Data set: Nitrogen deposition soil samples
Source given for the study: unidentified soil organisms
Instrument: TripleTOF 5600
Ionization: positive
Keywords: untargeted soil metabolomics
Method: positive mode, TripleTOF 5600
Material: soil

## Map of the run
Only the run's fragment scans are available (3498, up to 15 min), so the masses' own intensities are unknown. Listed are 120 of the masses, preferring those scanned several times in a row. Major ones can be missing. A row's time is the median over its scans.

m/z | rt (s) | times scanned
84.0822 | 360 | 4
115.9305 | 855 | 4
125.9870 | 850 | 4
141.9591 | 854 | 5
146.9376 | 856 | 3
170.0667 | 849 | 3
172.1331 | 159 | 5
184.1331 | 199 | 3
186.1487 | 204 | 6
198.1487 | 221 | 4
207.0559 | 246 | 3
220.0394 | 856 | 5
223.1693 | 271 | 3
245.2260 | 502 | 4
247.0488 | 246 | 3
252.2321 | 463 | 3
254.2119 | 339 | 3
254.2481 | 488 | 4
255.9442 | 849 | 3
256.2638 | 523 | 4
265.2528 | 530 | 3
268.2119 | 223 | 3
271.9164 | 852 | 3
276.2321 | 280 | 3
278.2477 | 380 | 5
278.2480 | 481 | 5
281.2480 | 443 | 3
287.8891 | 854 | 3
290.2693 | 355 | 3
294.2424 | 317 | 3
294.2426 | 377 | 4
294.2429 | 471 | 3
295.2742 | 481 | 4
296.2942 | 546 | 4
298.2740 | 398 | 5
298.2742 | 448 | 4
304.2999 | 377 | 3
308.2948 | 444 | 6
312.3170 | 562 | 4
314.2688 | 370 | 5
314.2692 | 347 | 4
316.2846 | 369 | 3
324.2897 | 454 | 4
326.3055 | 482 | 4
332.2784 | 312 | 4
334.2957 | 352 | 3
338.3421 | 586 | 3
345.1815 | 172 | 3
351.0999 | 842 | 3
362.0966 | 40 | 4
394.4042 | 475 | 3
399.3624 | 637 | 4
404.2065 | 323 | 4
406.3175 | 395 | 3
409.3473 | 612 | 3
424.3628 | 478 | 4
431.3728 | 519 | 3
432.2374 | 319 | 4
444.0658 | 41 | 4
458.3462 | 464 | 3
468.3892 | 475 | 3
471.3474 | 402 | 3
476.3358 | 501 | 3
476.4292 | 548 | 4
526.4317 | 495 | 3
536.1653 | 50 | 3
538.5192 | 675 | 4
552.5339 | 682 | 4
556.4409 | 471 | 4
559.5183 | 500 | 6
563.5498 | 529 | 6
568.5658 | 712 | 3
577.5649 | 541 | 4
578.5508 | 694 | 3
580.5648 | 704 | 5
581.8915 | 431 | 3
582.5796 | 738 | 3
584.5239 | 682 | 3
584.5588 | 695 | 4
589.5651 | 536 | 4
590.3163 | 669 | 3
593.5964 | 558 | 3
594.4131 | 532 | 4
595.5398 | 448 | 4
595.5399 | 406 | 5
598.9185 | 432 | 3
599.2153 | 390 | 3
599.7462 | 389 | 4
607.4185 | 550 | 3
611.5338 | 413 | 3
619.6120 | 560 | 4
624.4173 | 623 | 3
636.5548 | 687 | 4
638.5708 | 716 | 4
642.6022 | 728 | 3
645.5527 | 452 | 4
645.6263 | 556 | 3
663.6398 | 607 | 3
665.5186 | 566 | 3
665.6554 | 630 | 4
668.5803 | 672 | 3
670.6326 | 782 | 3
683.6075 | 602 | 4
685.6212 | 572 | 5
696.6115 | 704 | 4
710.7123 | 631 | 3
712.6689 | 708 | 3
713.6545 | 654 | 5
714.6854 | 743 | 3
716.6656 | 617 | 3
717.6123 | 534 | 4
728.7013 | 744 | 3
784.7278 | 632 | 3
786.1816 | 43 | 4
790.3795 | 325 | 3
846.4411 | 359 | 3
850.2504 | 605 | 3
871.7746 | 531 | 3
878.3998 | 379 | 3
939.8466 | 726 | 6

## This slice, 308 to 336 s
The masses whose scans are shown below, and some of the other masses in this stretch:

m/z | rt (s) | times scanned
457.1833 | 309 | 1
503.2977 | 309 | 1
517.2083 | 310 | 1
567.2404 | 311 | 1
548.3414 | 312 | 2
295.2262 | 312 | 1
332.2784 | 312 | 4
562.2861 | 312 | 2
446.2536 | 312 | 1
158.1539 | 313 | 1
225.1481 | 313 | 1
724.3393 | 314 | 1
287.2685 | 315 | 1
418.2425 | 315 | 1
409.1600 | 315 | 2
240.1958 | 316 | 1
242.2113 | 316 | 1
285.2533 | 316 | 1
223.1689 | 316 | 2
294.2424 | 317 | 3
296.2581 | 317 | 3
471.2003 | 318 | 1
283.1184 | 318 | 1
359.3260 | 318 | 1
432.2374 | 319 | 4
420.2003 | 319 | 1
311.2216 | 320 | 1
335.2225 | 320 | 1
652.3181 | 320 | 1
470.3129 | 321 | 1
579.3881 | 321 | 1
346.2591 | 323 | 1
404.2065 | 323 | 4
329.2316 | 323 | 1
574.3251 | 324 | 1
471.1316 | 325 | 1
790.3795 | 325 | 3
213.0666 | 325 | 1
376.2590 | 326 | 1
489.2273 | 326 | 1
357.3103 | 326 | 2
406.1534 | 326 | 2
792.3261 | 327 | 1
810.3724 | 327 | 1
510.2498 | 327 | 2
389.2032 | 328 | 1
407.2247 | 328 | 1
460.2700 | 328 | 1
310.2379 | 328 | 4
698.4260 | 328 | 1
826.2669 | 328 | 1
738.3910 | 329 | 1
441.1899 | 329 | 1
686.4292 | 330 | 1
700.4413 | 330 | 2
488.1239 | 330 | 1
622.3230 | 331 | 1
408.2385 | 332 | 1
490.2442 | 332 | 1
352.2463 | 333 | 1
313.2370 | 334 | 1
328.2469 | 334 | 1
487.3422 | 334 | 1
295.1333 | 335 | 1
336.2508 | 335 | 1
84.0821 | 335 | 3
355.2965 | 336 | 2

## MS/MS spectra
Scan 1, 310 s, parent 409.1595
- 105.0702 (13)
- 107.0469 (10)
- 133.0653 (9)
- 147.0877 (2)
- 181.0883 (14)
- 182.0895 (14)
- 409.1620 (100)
Likely formula C22H26O6 ([M+Na]+, ion C22H26NaO6+). Another ion of the same compound would help confirm this.
Peak assignments:
- m/z 409.1620 C22H26NaO6+ (precursor)
- m/z 133.0653 C9H9O+
- m/z 107.0469 C5H8NaO+
- m/z 105.0702 C8H9+

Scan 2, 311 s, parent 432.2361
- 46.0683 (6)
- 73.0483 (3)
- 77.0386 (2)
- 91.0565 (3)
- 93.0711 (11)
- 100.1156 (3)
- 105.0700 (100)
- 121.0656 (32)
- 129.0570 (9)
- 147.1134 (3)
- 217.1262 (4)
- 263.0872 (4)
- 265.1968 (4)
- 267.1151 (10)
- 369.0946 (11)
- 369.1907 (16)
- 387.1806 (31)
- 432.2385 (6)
Ion formula probably C24H34NO6+.
Peak assignments:
- m/z 432.2385 C24H34NO6+ (precursor)
- m/z 387.1806 C22H27O6+ (C2H7N lost)
- m/z 265.1968 C20H25+
- m/z 121.0656 C8H9O+
- m/z 105.0700 C8H9+
- m/z 93.0711 C7H9+

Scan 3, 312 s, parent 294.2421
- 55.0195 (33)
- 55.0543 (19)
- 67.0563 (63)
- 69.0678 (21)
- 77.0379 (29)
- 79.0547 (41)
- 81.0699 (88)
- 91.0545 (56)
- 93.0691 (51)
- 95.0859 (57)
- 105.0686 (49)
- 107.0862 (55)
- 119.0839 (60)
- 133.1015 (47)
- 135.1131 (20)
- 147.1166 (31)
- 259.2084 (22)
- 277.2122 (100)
Ion formula probably C18H32NO2+.
Peak assignments:
- m/z 147.1166 C11H15+
- m/z 133.1015 C10H13+
- m/z 107.0862 C8H11+
- m/z 105.0686 C8H9+
- m/z 95.0859 C7H11+
- m/z 93.0691 C7H9+
- m/z 91.0545 C7H7+
- m/z 81.0699 C6H9+
- m/z 79.0547 C6H7+
- m/z 77.0379 C6H5+
- m/z 55.0543 C4H7+

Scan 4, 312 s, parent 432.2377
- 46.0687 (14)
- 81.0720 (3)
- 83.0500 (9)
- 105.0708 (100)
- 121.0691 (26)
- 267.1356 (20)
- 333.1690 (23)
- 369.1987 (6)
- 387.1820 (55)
Likely formula C24H30O6 ([M+NH4]+, ion C24H34NO6+). This scan alone may not settle the call.
Peak assignments:
- m/z 387.1820 C22H27O6+ (C2H7N lost)
- m/z 333.1690 C19H25O5+ (C5H9NO lost)
- m/z 267.1356 C18H19O2+
- m/z 105.0708 C8H9+
- m/z 83.0500 C5H7O+

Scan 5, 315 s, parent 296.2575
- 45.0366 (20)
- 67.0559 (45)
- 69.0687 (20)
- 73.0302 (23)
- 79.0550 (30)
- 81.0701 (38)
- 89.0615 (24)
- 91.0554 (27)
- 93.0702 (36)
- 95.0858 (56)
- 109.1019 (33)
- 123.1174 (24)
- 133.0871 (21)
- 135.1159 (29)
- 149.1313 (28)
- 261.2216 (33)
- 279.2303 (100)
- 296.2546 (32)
The ion is C18H34NO2+.
Peak assignments:
- m/z 279.2303 C18H31O2+ (NH3 lost)
- m/z 261.2216 C18H29O+ (H2O + NH3 lost)
- m/z 149.1313 C11H17+
- m/z 135.1159 C10H15+
- m/z 123.1174 C9H15+
- m/z 109.1019 C8H13+
- m/z 95.0858 C7H11+
- m/z 93.0702 C7H9+
- m/z 91.0554 C7H7+
- m/z 81.0701 C6H9+
- m/z 79.0550 C6H7+
- m/z 69.0687 C5H9+

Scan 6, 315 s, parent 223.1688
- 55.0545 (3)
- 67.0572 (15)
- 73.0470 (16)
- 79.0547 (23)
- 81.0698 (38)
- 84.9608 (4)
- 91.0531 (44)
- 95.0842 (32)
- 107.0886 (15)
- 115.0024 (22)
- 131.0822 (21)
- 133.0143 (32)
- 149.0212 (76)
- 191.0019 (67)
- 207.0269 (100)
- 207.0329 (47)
Ion formula probably C14H23O2+. Some main peaks are unassigned, so the spectrum may be mixed.

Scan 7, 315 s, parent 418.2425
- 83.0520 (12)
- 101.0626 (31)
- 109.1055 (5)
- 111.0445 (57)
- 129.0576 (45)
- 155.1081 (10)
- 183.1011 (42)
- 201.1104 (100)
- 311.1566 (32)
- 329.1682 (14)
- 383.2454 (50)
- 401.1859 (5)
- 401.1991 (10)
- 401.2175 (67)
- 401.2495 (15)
The ion is C20H36NO8+.
Peak assignments:
- m/z 401.2175 C20H33O8+ (NH3 lost)
- m/z 201.1104 C10H17O4+
- m/z 183.1011 C10H15O3+
- m/z 111.0445 C6H7O2+

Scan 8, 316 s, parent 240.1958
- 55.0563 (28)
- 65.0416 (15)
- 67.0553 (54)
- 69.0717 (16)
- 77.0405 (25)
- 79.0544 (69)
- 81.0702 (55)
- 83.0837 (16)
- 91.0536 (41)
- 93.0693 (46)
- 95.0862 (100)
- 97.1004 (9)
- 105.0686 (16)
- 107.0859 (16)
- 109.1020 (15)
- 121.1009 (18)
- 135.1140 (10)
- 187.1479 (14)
The ion is C14H26NO2+.
Peak assignments:
- m/z 187.1479 C14H19+ (2 H2O + NH3 lost)
- m/z 121.1009 C9H13+
- m/z 109.1020 C8H13+
- m/z 107.0859 C8H11+
- m/z 105.0686 C8H9+
- m/z 97.1004 C7H13+
- m/z 95.0862 C7H11+
- m/z 93.0693 C7H9+
- m/z 91.0536 C7H7+
- m/z 81.0702 C6H9+
- m/z 79.0544 C6H7+
- m/z 67.0553 C5H7+

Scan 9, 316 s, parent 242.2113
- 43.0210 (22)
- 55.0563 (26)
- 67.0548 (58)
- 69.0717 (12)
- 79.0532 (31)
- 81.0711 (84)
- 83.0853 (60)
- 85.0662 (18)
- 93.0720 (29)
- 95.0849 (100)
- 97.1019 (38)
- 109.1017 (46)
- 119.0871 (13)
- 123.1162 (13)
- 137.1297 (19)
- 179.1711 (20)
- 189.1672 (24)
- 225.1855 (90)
The ion is C14H28NO2+.
Peak assignments:
- m/z 225.1855 C14H25O2+ (NH3 lost)
- m/z 123.1162 C9H15+
- m/z 109.1017 C8H13+
- m/z 97.1019 C7H13+
- m/z 95.0849 C7H11+
- m/z 85.0662 C5H9O+
- m/z 83.0853 C6H11+
- m/z 81.0711 C6H9+
- m/z 79.0532 C6H7+
- m/z 67.0548 C5H7+

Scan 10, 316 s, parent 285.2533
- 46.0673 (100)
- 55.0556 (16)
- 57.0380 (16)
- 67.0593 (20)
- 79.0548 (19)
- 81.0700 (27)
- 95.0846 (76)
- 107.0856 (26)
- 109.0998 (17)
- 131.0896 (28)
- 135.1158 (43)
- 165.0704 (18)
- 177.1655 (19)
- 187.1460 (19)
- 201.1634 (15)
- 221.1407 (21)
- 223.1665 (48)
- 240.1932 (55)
Fragments with one fitting formula: 107.0856 C8H11+, 81.0700 C6H9+, 79.0548 C6H7+, 55.0556 C4H7+.

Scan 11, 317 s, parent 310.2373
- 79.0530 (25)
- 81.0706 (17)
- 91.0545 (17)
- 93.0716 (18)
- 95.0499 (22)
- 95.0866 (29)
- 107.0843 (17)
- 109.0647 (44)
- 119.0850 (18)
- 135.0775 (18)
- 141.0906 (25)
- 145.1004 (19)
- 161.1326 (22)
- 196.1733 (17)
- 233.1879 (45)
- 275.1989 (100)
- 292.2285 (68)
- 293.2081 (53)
Ion formula probably C18H32NO3+.
Peak assignments:
- m/z 292.2285 C18H30NO2+ (H2O lost)
- m/z 275.1989 C18H27O2+ (H2O + NH3 lost)
- m/z 233.1879 C16H25O+ (C2H7NO2 lost)
- m/z 161.1326 C12H17+
- m/z 145.1004 C11H13+
- m/z 141.0906 C8H13O2+
- m/z 119.0850 C9H11+
- m/z 109.0647 C7H9O+
- m/z 107.0843 C8H11+
- m/z 95.0866 C7H11+
- m/z 95.0499 C6H7O+
- m/z 91.0545 C7H7+
- m/z 81.0706 C6H9+
- m/z 79.0530 C6H7+

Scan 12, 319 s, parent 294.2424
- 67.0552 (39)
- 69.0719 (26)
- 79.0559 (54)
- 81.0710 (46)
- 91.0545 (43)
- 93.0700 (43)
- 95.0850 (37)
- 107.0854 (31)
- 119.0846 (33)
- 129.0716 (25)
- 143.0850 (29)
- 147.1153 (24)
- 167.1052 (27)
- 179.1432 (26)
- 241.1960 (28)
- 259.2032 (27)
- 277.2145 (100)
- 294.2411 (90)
The ion is C18H32NO2+.
Peak assignments:
- m/z 294.2411 C18H32NO2+ (precursor)
- m/z 277.2145 C18H29O2+ (NH3 lost)
- m/z 259.2032 C18H27O+ (H2O + NH3 lost)
- m/z 241.1960 C18H25+ (2 H2O + NH3 lost)
- m/z 179.1432 C12H19O+
- m/z 167.1052 C10H15O2+
- m/z 147.1153 C11H15+
- m/z 143.0850 C11H11+
- m/z 119.0846 C9H11+
- m/z 107.0854 C8H11+
- m/z 95.0850 C7H11+
- m/z 93.0700 C7H9+
- m/z 91.0545 C7H7+
- m/z 81.0710 C6H9+
- m/z 67.0552 C5H7+

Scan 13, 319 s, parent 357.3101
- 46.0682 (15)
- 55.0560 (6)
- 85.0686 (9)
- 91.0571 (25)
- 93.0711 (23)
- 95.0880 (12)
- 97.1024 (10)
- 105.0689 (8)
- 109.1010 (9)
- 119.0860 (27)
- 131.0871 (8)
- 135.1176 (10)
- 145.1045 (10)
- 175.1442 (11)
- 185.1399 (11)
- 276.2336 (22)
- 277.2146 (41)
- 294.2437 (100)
Fragments with one fitting formula: 135.1176 C10H15+, 119.0860 C9H11+, 109.1010 C8H13+, 97.1024 C7H13+, 93.0711 C7H9+. Candidate ion formulas, none certain: C20H41N2O3+, score 0.27.

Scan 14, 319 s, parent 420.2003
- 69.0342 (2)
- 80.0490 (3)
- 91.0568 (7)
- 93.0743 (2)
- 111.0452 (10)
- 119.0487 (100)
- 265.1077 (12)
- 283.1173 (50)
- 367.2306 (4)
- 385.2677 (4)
Likely formula C22H26O7 ([M+NH4]+, ion C22H30NO7+).
Peak assignments:
- m/z 283.1173 C14H19O6+
- m/z 265.1077 C14H17O5+
- m/z 119.0487 C8H7O+
- m/z 111.0452 C6H7O2+

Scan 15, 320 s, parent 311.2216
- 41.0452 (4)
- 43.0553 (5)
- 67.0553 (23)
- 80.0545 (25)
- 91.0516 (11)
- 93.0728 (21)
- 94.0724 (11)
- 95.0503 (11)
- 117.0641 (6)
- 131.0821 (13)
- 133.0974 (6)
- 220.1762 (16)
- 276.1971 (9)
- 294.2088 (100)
The ion is C18H31O4+. This scan alone may not settle the call. Some main peaks are unassigned, so the spectrum may be mixed.

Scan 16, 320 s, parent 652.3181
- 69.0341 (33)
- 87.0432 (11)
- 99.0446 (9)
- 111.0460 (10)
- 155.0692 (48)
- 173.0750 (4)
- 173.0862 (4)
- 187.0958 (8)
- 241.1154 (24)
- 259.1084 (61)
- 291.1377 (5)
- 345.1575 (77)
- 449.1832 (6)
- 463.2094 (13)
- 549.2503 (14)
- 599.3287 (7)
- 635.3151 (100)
Ion formula probably C29H50NO15+. This scan alone may not settle the call.
Peak assignments:
- m/z 549.2503 C25H41O13+
- m/z 449.1832 C16H33O14+
- m/z 291.1377 C20H19O2+
- m/z 187.0958 C9H15O4+
- m/z 155.0692 C8H11O3+
- m/z 99.0446 C5H7O2+
- m/z 87.0432 C4H7O2+
- m/z 69.0341 C4H5O+

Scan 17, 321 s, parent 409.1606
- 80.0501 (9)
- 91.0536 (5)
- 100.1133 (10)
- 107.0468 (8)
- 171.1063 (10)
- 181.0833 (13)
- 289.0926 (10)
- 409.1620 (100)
The ion is C22H26NaO6+. Another ion of the same compound would help confirm this.

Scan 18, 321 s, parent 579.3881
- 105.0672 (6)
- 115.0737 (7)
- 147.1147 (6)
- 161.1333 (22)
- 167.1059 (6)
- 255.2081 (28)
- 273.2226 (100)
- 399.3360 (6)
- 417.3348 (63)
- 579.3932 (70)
[M+H]+ of C33H54O8; probably Timosaponin a1, CC1CCC2(OC1)OC1CC3C4CCC5CC(OC6OC(CO)C(O)C(O)C6O)CCC5(C)C4CCC3(C)C1C2C or a near isomer.
Ranked candidates:
- Timosaponin a1, CC1CCC2(OC1)OC1CC3C4CCC5CC(OC6OC(CO)C(O)C(O)C6O)CCC5(C)C4CCC3(C)C1C2C as [M+H]+ 0.49
- Asparagoside B, CC(CCC1(O)OC2CC3C4CCC5CC(O)CCC5(C)C4CCC3(C)C2C1C)COC1OC(CO)C(O)C(O)C1O as [M+H-H2O]+ 0.05
- CC1CCC2(OC1)OC1CC3C4CCC5CC(OC(O)C(O)=C(O)C(O)CCO)CCC5(C)C4CCC3(C)C1C2C as [M+H]+ 0.03
- not listed 0.43
Peak assignments:
- m/z 579.3932 C33H55O8+ (precursor)
- m/z 417.3348 C27H45O3+
- m/z 273.2226 C19H29O+
- m/z 167.1059 C10H15O2+
- m/z 161.1333 C12H17+

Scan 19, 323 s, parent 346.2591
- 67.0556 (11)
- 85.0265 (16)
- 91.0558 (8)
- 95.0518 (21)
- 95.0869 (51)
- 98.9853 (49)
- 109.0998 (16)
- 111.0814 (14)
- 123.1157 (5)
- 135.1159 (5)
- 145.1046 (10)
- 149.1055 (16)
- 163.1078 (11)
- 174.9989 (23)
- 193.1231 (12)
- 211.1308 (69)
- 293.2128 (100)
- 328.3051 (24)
Ion formula probably C18H36NO5+. Some main peaks are unassigned, so the spectrum may be mixed.

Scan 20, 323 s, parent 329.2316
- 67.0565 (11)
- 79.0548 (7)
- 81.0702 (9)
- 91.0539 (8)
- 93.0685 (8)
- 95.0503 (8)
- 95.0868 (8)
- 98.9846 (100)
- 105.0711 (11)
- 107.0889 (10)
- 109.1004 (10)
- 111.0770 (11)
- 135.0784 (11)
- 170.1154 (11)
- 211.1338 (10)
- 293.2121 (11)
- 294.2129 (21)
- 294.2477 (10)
Neutral losses: 2 H2O to 293.2121. Fragments with one fitting formula: 95.0868 C7H11+, 95.0503 C6H7O+, 81.0702 C6H9+, 79.0548 C6H7+.

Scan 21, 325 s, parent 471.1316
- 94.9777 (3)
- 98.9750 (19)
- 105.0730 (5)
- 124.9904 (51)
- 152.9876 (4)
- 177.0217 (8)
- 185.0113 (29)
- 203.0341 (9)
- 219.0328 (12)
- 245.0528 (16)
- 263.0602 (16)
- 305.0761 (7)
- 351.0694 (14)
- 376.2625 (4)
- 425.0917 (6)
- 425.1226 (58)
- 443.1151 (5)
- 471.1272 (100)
Neutral losses: C2H6O to 425.0917. Candidate ion formulas, none certain: C24H24ClN2O6+, score 0.12.

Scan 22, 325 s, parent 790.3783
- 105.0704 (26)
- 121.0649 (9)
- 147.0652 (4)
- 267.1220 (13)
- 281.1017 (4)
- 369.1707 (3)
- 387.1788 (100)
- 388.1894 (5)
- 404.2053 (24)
Likely formula C22H26O6 ([2M+NH4]+, ion C44H56NO12+). Another ion of the same compound would help confirm this.
Peak assignments:
- m/z 404.2053 C22H30NO6+
- m/z 388.1894 C25H26NO3+
- m/z 387.1788 C22H27O6+
- m/z 281.1017 C14H17O6+
- m/z 267.1220 C14H19O5+
- m/z 121.0649 C8H9O+
- m/z 105.0704 C8H9+

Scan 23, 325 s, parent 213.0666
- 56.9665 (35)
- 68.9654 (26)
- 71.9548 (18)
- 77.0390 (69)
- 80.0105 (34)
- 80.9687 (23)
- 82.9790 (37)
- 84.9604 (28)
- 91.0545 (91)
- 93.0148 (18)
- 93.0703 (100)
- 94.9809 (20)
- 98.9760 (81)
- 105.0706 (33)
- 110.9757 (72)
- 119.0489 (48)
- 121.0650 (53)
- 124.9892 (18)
Fragments with one fitting formula: 105.0706 C8H9+, 93.0703 C7H9+, 91.0545 C7H7+, 77.0390 C6H5+. Often a marker: 91.0545 (benzyl or tropylium); isomers are possible.

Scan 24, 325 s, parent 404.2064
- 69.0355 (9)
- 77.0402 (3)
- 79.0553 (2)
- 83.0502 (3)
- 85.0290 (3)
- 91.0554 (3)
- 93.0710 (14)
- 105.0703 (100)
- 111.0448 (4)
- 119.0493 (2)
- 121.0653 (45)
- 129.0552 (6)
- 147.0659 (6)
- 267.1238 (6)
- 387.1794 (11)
Comes out with scan 22, and the two masses fit one molecule, C22H26O6, as [2M+NH4]+ there and [M+NH4]+ here. So this ion is probably C22H30NO6+.
Peak assignments:
- m/z 387.1794 C22H27O6+ (NH3 lost)
- m/z 267.1238 C14H19O5+
- m/z 147.0659 C6H11O4+
- m/z 129.0552 C6H9O3+
- m/z 121.0653 C8H9O+
- m/z 105.0703 C8H9+
- m/z 93.0710 C7H9+

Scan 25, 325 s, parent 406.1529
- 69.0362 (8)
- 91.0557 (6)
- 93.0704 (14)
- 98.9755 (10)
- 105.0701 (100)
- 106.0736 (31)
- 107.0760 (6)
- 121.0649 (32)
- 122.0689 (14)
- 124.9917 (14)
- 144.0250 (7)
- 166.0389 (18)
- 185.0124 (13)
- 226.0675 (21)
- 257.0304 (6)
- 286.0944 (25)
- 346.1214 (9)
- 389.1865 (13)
Fragments with one fitting formula: 105.0701 C8H9+, 93.0704 C7H9+.

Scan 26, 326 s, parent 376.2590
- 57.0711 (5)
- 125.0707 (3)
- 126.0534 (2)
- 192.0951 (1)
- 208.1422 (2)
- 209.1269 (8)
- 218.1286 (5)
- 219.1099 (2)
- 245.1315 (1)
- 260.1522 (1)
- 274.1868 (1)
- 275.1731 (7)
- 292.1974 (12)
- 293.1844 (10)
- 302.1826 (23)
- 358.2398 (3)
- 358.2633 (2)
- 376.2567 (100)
The ion is C21H34N3O3+. This scan alone may not settle the call.

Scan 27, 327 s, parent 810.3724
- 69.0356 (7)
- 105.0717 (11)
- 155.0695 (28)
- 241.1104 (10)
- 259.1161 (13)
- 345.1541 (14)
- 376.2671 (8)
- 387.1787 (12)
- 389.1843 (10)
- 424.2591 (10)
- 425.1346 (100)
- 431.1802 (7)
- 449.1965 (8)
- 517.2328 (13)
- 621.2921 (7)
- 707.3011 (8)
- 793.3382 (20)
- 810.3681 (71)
Tentatively CC(O)CC(=O)OC(C)CC(=O)OC(C)CC(=O)OC(C)CC(=O)OC(C)CC(=O)OC(C)CC(=O)OC(C)CC(=O)OC(C)CC(=O)OC(C)CC(=O)O (C36H56O19, [M+NH4]+). This scan alone may not settle the call.
Ranked candidates for C36H56O19 [M+NH4]+:
- CC(O)CC(=O)OC(C)CC(=O)OC(C)CC(=O)OC(C)CC(=O)OC(C)CC(=O)OC(C)CC(=O)OC(C)CC(=O)OC(C)CC(=O)OC(C)CC(=O)O 0.69
- not listed 0.31
Peak assignments:
- m/z 810.3681 C36H60NO19+ (precursor)
- m/z 621.2921 C25H49O17+
- m/z 431.1802 C34H23+
- m/z 387.1787 C22H27O6+
- m/z 376.2671 C19H38NO6+
- m/z 345.1541 C16H25O8+
- m/z 259.1161 C12H19O6+
- m/z 155.0695 C8H11O3+

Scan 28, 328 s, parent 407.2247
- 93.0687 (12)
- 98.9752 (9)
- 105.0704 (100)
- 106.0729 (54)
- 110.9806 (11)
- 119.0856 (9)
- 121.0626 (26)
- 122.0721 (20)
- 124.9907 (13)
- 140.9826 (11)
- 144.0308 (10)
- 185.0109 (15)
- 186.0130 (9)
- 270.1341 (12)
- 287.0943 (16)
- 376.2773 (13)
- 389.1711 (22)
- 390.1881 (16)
Fragments with one fitting formula: 119.0856 C9H11+, 105.0704 C8H9+.

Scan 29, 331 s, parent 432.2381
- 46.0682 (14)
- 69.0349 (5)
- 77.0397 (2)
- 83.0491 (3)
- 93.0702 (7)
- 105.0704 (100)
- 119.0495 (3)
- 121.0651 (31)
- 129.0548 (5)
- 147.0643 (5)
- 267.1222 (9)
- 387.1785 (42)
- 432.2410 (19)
Ion formula probably C24H34NO6+.
Peak assignments:
- m/z 432.2410 C24H34NO6+ (precursor)
- m/z 387.1785 C22H27O6+ (C2H7N lost)
- m/z 267.1222 C14H19O5+
- m/z 147.0643 C6H11O4+
- m/z 129.0548 C6H9O3+
- m/z 121.0651 C8H9O+
- m/z 105.0704 C8H9+
- m/z 93.0702 C7H9+
- m/z 69.0349 C4H5O+

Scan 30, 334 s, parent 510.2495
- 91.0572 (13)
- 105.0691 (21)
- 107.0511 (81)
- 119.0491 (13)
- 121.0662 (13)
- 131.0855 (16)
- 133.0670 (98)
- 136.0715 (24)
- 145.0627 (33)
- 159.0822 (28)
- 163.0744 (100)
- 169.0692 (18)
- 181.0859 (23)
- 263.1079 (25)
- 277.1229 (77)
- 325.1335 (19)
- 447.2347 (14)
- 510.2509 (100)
Likely formula C29H32O7 ([M+NH4]+, ion C29H36NO7+). Class: Benzene and substituted derivatives. This scan alone may not settle the call.
Peak assignments:
- m/z 510.2509 C29H36NO7+ (precursor)
- m/z 277.1229 C19H17O2+
- m/z 263.1079 C18H15O2+
- m/z 181.0859 C10H13O3+
- m/z 169.0692 C5H13O6+
- m/z 163.0744 C10H11O2+
- m/z 131.0855 C10H11+
- m/z 121.0662 C8H9O+
- m/z 119.0491 C8H7O+
- m/z 105.0691 C8H9+

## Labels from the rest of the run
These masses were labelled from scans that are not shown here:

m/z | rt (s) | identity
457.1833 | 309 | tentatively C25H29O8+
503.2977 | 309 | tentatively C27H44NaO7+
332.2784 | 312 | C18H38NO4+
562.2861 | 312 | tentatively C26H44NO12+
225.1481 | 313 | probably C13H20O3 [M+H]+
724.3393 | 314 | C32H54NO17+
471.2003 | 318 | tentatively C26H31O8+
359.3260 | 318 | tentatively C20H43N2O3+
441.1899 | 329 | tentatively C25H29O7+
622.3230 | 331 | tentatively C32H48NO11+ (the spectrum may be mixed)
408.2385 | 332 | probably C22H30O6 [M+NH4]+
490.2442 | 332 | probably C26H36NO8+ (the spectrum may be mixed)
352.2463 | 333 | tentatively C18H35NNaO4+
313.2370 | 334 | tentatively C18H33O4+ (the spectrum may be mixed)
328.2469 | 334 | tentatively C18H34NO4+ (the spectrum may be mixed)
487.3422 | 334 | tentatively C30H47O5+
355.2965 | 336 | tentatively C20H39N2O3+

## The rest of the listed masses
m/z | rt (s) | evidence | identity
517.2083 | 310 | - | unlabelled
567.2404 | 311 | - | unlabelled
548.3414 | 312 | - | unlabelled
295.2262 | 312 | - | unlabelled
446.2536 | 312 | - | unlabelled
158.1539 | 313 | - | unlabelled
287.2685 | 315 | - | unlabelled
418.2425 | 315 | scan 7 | C20H36NO8+
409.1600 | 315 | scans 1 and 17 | probably C22H26O6 [M+Na]+
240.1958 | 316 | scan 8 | C14H26NO2+
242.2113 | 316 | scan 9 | C14H28NO2+
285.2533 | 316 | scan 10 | unlabelled
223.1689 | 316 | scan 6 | tentatively C14H23O2+ (the spectrum may be mixed)
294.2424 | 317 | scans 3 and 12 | tentatively C18H32NO2+
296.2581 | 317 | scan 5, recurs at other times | C18H34NO2+ (perhaps background, or a peak's tail)
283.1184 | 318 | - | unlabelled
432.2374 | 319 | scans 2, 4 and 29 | probably C24H30O6 [M+NH4]+
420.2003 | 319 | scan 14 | probably C22H26O7 [M+NH4]+
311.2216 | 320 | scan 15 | probably C18H31O4+ (the spectrum may be mixed)
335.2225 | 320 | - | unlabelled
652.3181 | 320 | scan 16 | tentatively C29H50NO15+
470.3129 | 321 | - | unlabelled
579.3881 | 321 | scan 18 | likely Timosaponin a1 or an isomer, C33H54O8 [M+H]+
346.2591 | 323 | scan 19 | tentatively C18H36NO5+ (the spectrum may be mixed)
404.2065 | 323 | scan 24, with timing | probably [M+NH4]+ of the molecule that gives 790.3795 (C22H26O6)
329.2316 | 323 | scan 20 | unlabelled
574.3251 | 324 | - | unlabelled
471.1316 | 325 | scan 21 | unlabelled
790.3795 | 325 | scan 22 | probably C22H26O6 [2M+NH4]+
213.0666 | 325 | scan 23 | unlabelled
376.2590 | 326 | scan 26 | probably C21H34N3O3+
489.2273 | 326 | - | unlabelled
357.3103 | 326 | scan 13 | unlabelled
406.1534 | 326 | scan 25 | unlabelled
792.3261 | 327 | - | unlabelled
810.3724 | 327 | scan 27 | tentatively CC(O)CC(=O)OC(C)CC(=O)OC(C)CC(=O)OC(C)CC(=O)OC(C)CC(=O)OC(C)CC(=O)OC(C)CC(=O)OC(C)CC(=O)OC(C)CC(=O)O, C36H56O19 [M+NH4]+, usually a lab contaminant
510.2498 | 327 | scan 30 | probably C29H32O7 [M+NH4]+
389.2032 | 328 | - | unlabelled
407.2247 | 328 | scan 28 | unlabelled
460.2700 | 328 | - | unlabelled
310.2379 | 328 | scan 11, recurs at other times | tentatively C18H32NO3+ (perhaps background, or a peak's tail)
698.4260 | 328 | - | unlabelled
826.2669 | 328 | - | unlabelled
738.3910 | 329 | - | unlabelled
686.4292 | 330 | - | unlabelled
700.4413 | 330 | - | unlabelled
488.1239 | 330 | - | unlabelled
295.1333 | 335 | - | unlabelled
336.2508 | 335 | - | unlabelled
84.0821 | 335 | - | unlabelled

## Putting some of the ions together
- At 325 s, 2 masses probably come from one molecule, C22H26O6: 790.3795 [2M+NH4]+ and 404.2065 [M+NH4]+.